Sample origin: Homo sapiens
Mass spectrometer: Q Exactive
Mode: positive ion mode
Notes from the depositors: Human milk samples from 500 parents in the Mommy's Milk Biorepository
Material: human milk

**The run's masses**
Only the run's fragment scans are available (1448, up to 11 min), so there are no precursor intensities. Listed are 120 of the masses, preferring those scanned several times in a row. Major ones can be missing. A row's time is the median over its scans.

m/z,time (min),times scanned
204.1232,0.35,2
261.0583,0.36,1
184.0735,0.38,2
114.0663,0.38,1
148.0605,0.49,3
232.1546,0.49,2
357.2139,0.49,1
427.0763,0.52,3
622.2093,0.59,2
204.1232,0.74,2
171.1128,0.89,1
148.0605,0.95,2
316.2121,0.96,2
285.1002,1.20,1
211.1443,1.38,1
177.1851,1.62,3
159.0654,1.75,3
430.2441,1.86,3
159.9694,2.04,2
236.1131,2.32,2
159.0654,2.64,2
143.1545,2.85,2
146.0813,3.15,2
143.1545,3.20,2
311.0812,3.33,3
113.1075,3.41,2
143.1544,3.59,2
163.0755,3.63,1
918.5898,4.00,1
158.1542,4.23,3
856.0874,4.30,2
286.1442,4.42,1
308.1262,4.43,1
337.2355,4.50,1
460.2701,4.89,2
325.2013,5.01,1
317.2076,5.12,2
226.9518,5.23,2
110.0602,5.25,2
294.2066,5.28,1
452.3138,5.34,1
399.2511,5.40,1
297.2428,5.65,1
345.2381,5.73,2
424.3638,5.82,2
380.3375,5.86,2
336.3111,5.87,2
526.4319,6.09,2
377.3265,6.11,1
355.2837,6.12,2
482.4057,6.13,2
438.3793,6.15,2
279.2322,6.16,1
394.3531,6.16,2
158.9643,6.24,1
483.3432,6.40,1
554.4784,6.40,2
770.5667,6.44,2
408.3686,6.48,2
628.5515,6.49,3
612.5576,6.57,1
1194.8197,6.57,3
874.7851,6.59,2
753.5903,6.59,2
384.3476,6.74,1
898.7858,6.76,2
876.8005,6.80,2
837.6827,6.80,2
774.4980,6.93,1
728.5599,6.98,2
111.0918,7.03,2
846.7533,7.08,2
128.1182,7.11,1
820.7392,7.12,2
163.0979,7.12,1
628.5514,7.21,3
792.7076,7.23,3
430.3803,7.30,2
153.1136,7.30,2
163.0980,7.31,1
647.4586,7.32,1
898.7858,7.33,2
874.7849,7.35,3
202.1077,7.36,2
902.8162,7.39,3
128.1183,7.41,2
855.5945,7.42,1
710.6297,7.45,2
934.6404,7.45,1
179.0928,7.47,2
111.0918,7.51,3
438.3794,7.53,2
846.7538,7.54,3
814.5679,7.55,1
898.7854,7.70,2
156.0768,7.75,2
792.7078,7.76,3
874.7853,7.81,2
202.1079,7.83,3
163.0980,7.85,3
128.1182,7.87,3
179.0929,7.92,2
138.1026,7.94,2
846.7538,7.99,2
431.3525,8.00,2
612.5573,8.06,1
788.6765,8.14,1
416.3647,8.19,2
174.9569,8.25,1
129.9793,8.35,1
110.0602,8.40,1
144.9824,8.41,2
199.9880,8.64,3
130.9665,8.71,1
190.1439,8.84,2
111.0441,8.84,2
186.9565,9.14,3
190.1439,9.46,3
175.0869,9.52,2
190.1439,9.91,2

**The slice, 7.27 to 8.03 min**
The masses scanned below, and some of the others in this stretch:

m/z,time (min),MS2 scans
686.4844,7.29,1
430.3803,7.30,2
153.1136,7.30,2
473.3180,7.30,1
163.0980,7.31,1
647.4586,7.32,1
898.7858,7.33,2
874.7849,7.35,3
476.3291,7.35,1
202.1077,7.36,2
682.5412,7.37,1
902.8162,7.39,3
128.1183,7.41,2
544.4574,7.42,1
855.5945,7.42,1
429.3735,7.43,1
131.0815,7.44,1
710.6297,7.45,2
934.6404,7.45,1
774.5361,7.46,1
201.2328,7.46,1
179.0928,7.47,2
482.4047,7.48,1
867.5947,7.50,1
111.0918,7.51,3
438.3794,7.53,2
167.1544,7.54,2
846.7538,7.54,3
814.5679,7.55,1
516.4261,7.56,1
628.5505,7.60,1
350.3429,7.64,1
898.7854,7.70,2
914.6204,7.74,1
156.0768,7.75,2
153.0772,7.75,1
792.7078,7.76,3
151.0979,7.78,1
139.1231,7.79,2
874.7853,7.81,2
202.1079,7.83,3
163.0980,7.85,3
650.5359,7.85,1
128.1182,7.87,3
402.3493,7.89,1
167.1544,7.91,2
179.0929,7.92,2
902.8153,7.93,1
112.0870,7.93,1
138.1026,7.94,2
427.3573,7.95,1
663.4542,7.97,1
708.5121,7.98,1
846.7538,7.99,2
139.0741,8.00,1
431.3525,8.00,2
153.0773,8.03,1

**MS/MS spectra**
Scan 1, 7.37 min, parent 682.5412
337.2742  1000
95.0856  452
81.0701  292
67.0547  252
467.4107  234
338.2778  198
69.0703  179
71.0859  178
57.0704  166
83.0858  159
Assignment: C43H72NO5+; most likely C43H68O5 as [M+NH4]+. No structure assigned. Likely class: Glycerolipids.
Fragment ions:
- 467.4107 = C29H55O4+
- 337.2742 = C21H37O3+
- 95.0856 = C7H11+
- 83.0858 = C6H11+
- 81.0701 = C6H9+
- 71.0859 = C5H11+
- 69.0703 = C5H9+
- 67.0547 = C5H7+
- 57.0704 = C4H9+

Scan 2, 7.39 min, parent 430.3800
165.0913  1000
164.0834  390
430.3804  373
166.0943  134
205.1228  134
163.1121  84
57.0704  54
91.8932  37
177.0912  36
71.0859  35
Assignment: By mass alone: 165.0913 C10H13O2+, 163.1121 C11H15O+, 57.0704 C4H9+.

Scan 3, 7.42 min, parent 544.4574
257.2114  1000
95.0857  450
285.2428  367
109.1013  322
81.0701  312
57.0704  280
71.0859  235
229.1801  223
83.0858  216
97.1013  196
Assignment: Ion formula probably C31H62NO6+.
Fragment ions:
- 285.2428 = C17H33O3+
- 257.2114 = C15H29O3+
- 229.1801 = C13H25O3+
- 109.1013 = C8H13+
- 97.1013 = C7H13+
- 95.0857 = C7H11+
- 83.0858 = C6H11+
- 81.0701 = C6H9+
- 71.0859 = C5H11+
- 57.0704 = C4H9+

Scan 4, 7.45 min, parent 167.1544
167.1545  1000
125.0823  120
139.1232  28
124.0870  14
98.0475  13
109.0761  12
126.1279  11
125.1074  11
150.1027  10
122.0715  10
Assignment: Composition C10H19N2+; not identified further. Another ion of the same compound would help confirm this.

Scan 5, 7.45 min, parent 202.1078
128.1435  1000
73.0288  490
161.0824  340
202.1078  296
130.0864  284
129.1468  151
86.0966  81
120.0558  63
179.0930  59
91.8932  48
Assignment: Composition C9H16NO4+; not identified further. This scan alone may not settle the call.

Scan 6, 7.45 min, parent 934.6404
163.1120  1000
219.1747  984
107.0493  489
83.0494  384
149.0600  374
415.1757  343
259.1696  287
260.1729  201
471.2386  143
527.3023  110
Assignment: Tentatively CC(C)(C)c1cc(CCC(=O)OCC(CO)(COC(=O)CCc2cc(C(C)(C)C)c(O)c(C(C)(C)C)c2)COC(=O)CCc2cc(C(C)(C)C)c(O)c(C(C)(C)C)c2)cc(C(C)(C)C)c1O (C56H84O10, [M+NH4]+). Likely class: Benzene and substituted derivatives.
Ranked candidates for C56H84O10 [M+NH4]+:
- 0.68 CC(C)(C)c1cc(CCC(=O)OCC(CO)(COC(=O)CCc2cc(C(C)(C)C)c(O)c(C(C)(C)C)c2)COC(=O)CCc2cc(C(C)(C)C)c(O)c(C(C)(C)C)c2)cc(C(C)(C)C)c1O
- 0.32 not listed
Fragment ions:
- 527.3023 = C31H43O7+
- 471.2386 = C27H35O7+
- 415.1757 = C23H27O7+
- 259.1696 = C17H23O2+
- 219.1747 = C15H23O+
- 163.1120 = C11H15O+
- 149.0600 = C9H9O2+
- 107.0493 = C7H7O+
- 83.0494 = C5H7O+

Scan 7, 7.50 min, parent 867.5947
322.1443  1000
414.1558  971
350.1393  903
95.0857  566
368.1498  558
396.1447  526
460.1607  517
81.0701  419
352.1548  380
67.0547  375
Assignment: By mass alone: 95.0857 C7H11+, 81.0701 C6H9+, 67.0547 C5H7+.

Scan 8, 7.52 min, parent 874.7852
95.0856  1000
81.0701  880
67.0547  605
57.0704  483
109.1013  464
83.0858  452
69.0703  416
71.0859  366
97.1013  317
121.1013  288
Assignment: Ion formula probably C55H104NO6+.
Fragment ions:
- 121.1013 = C9H13+
- 109.1013 = C8H13+
- 97.1013 = C7H13+
- 95.0856 = C7H11+
- 83.0858 = C6H11+
- 81.0701 = C6H9+
- 71.0859 = C5H11+
- 69.0703 = C5H9+
- 67.0547 = C5H7+
- 57.0704 = C4H9+

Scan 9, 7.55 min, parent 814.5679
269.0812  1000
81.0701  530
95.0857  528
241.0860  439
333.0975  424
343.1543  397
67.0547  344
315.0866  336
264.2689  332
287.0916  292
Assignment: By mass alone: 95.0857 C7H11+, 81.0701 C6H9+, 67.0547 C5H7+.

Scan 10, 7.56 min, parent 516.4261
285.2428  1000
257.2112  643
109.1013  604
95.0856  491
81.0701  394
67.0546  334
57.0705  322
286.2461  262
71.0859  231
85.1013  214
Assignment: C29H58NO6+; most likely C29H54O6 as [M+NH4]+. No structure assigned. Likely class: Glycerolipids.
Fragment ions:
- 285.2428 = C17H33O3+
- 257.2112 = C15H29O3+
- 109.1013 = C8H13+
- 95.0856 = C7H11+
- 85.1013 = C6H13+
- 81.0701 = C6H9+
- 71.0859 = C5H11+
- 67.0546 = C5H7+
- 57.0705 = C4H9+

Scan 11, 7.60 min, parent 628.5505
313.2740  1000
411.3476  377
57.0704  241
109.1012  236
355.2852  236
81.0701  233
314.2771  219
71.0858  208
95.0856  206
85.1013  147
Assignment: Lipid: TG 34:0 (C37H70O6, [M+NH4]+).
Fragment ions:
- 411.3476 = C25H47O4+
- 355.2852 = C21H39O4+
- 313.2740 = C19H37O3+
- 109.1012 = C8H13+
- 95.0856 = C7H11+
- 85.1013 = C6H13+
- 81.0701 = C6H9+
- 71.0858 = C5H11+
- 57.0704 = C4H9+

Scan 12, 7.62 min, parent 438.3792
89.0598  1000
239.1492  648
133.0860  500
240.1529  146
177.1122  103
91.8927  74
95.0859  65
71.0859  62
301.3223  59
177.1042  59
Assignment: C23H52NO6+; most likely C23H48O6 as [M+NH4]+. No structure assigned. Likely class: Organooxygen compounds.
Ranked candidates for C23H48O6 [M+NH4]+:
- 0.13 2-[2-[2-[2-(2-tridecoxyethoxy)ethoxy]ethoxy]ethoxy]ethanol, CCCCCCCCCCCCCOCCOCCOCCOCCOCCO
- 0.08 CCCCCCCCCCCC(C)OCCOCCOCCOCCOCCO (in silico)
- 0.03 CCCCCCCC(CCCCC)OCCOCCOCCOCCOCCO
- 0.76 not listed
Fragment ions:
- 239.1492 = C10H23O6+ loss of C13H29N
- 95.0859 = C7H11+
- 71.0859 = C5H11+

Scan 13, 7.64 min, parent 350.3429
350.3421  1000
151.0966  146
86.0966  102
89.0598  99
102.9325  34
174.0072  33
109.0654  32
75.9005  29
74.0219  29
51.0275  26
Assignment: Ion formula probably C23H44NO+. This scan alone may not settle the call.

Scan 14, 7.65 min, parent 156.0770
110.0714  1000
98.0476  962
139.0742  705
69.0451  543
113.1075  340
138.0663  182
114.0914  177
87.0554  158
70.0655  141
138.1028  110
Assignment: [M+H]+ of C6H9N3O2, probably histidine, NC(Cc1c[nH]cn1)C(=O)O.
Ranked candidates for C6H9N3O2 [M+H]+:
- 0.76 histidine, NC(Cc1c[nH]cn1)C(=O)O
- 0.24 not listed
Fragment ions:
- 139.0742 = C6H9N3O+•
- 138.0663 = C6H8N3O+ loss of H2O
- 110.0714 = C5H8N3+ histidine immonium
- 87.0554 = C3H7N2O+ loss of C3H3NO
- 70.0655 = C4H8N+ loss of C2H2N2O2
- 69.0451 = C3H5N2+ loss of C3H5NO2

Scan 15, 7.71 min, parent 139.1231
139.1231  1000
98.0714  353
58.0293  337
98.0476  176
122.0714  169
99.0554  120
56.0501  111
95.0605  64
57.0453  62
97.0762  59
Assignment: Ion formula probably C8H15N2+. The call may need more than this one scan. Some main peaks are unassigned, so the spectrum may be mixed.

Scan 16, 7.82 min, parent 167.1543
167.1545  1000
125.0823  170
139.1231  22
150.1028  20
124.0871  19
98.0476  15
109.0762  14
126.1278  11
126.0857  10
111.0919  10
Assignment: Ion formula probably C10H19N2+. Another ion of the same compound would help confirm this.

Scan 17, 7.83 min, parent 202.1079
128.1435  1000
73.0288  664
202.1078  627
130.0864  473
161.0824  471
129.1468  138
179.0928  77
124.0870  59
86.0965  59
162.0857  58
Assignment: Composition C9H16NO4+; not identified further. This scan alone may not settle the call.

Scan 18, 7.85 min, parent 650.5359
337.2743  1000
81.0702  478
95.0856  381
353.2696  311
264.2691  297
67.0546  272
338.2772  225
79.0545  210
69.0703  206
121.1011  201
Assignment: Composition C39H72NO6+; not identified further. Likely class: Glycerolipids. This scan alone may not settle the call.
Fragment ions:
- 353.2696 = C21H37O4+
- 337.2743 = C21H37O3+
- 264.2691 = C18H34N+
- 121.1011 = C9H13+
- 95.0856 = C7H11+
- 81.0702 = C6H9+
- 79.0545 = C6H7+
- 69.0703 = C5H9+
- 67.0546 = C5H7+

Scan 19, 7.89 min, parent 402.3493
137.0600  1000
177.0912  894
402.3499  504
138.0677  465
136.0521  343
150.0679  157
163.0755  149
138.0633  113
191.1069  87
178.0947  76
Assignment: By mass alone: 137.0600 C8H9O2+.

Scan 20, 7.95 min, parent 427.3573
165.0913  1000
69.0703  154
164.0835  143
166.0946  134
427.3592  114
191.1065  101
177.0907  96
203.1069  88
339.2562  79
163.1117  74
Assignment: C29H47O2+; most likely C29H46O2 as [M+H]+. No structure assigned. Likely class: Prenol lipids.
Ranked candidates for C29H46O2 [M+H]+:
- 0.48 CC(C)=CCCC(C)=CCCC(C)CCCC1(C)CCc2c(C)c(O)c(C)c(C)c2O1
- 0.52 not listed
Fragment ions:
- 427.3592 = C29H47O2+ (precursor)
- 203.1069 = C13H15O2+
- 191.1065 = C12H15O2+
- 177.0907 = C11H13O2+
- 165.0913 = C10H13O2+
- 164.0835 = C10H12O2+•
- 163.1117 = C11H15O+
- 69.0703 = C5H9+

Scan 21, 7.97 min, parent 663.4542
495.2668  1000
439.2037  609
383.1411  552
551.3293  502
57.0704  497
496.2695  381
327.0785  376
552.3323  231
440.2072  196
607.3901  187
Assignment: [M+H]+ of C42H63O4P, probably Tris(2,4-di-tert-butylphenyl)phosphate, CC(C)(C)c1ccc(OP(=O)(Oc2ccc(C(C)(C)C)cc2C(C)(C)C)Oc2ccc(C(C)(C)C)cc2C(C)(C)C)c(C(C)(C)C)c1. Likely class: Organic phosphoric acids and derivatives.
Ranked candidates for C42H63O4P [M+H]+:
- 0.81 Tris(2,4-di-tert-butylphenyl)phosphate, CC(C)(C)c1ccc(OP(=O)(Oc2ccc(C(C)(C)C)cc2C(C)(C)C)Oc2ccc(C(C)(C)C)cc2C(C)(C)C)c(C(C)(C)C)c1
- 0.19 not listed
Fragment ions:
- 607.3901 = C38H56O4P+ loss of C4H8
- 551.3293 = C34H48O4P+ loss of C8H16
- 495.2668 = C30H40O4P+ loss of C12H24
- 439.2037 = C26H32O4P+
- 383.1411 = C22H24O4P+
- 327.0785 = C18H16O4P+
- 57.0704 = C4H9+

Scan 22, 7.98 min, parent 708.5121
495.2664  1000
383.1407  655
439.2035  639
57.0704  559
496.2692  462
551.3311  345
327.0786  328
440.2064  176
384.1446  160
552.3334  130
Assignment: By mass alone: 57.0704 C4H9+.

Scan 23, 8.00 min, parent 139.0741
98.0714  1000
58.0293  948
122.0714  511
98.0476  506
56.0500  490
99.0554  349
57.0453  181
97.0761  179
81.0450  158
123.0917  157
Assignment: By mass alone: 122.0714 C6H8N3+, 99.0554 C4H7N2O+, 98.0714 C4H8N3+, 97.0761 C5H9N2+, 81.0450 C4H5N2+.

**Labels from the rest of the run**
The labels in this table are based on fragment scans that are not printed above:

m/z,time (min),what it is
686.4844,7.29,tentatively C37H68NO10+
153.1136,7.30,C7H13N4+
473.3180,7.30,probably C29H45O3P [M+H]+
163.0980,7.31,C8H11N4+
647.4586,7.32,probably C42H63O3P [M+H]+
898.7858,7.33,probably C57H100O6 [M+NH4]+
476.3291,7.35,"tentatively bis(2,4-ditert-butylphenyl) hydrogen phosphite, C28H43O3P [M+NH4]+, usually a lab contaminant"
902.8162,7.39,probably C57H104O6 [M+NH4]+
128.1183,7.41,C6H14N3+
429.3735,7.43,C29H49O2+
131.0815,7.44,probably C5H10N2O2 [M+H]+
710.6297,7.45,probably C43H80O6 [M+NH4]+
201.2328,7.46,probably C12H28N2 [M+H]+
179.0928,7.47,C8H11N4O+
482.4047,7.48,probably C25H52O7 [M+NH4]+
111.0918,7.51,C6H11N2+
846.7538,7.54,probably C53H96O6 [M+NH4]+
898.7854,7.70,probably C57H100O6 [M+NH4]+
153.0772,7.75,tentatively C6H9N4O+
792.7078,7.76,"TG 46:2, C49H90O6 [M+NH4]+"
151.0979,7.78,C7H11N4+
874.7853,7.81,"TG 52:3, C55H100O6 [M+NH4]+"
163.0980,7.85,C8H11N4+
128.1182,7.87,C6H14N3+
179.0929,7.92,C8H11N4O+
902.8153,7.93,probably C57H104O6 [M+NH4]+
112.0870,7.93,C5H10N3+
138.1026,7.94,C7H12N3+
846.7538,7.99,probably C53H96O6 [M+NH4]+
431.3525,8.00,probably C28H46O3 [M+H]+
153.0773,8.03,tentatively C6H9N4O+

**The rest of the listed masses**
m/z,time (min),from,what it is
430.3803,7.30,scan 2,not assigned
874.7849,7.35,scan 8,tentatively C55H104NO6+
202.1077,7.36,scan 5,probably C9H16NO4+
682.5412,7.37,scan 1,probably C43H68O5 [M+NH4]+
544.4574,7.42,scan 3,tentatively C31H62NO6+
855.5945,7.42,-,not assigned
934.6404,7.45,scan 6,"tentatively CC(C)(C)c1cc(CCC(=O)OCC(CO)(COC(=O)CCc2cc(C(C)(C)C)c(O)c(C(C)(C)C)c2)COC(=O)CCc2cc(C(C)(C)C)c(O)c(C(C)(C)C)c2)cc(C(C)(C)C)c1O, C56H84O10 [M+NH4]+, usually a lab contaminant"
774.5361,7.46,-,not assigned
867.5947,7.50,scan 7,not assigned
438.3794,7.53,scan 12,probably C23H48O6 [M+NH4]+
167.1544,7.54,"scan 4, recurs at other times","probably C10H19N2+ (perhaps background, or a peak's tail)"
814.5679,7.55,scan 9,not assigned
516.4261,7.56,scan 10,probably C29H54O6 [M+NH4]+
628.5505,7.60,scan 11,"TG 34:0, C37H70O6 [M+NH4]+"
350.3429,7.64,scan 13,tentatively C23H44NO+
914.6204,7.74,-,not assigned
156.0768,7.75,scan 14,"likely histidine, C6H9N3O2 [M+H]+"
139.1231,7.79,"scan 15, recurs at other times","tentatively C8H15N2+ (the spectrum may be mixed) (perhaps background, or a peak's tail)"
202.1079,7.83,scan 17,probably C9H16NO4+
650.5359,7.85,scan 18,probably C39H72NO6+
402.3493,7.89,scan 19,not assigned
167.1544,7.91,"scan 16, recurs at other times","tentatively C10H19N2+ (perhaps background, or a peak's tail)"
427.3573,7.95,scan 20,probably C29H46O2 [M+H]+
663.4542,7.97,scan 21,"likely Tris(2,4-di-tert-butylphenyl)phosphate, C42H63O4P [M+H]+, usually a lab contaminant"
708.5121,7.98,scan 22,not assigned
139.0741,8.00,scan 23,not assigned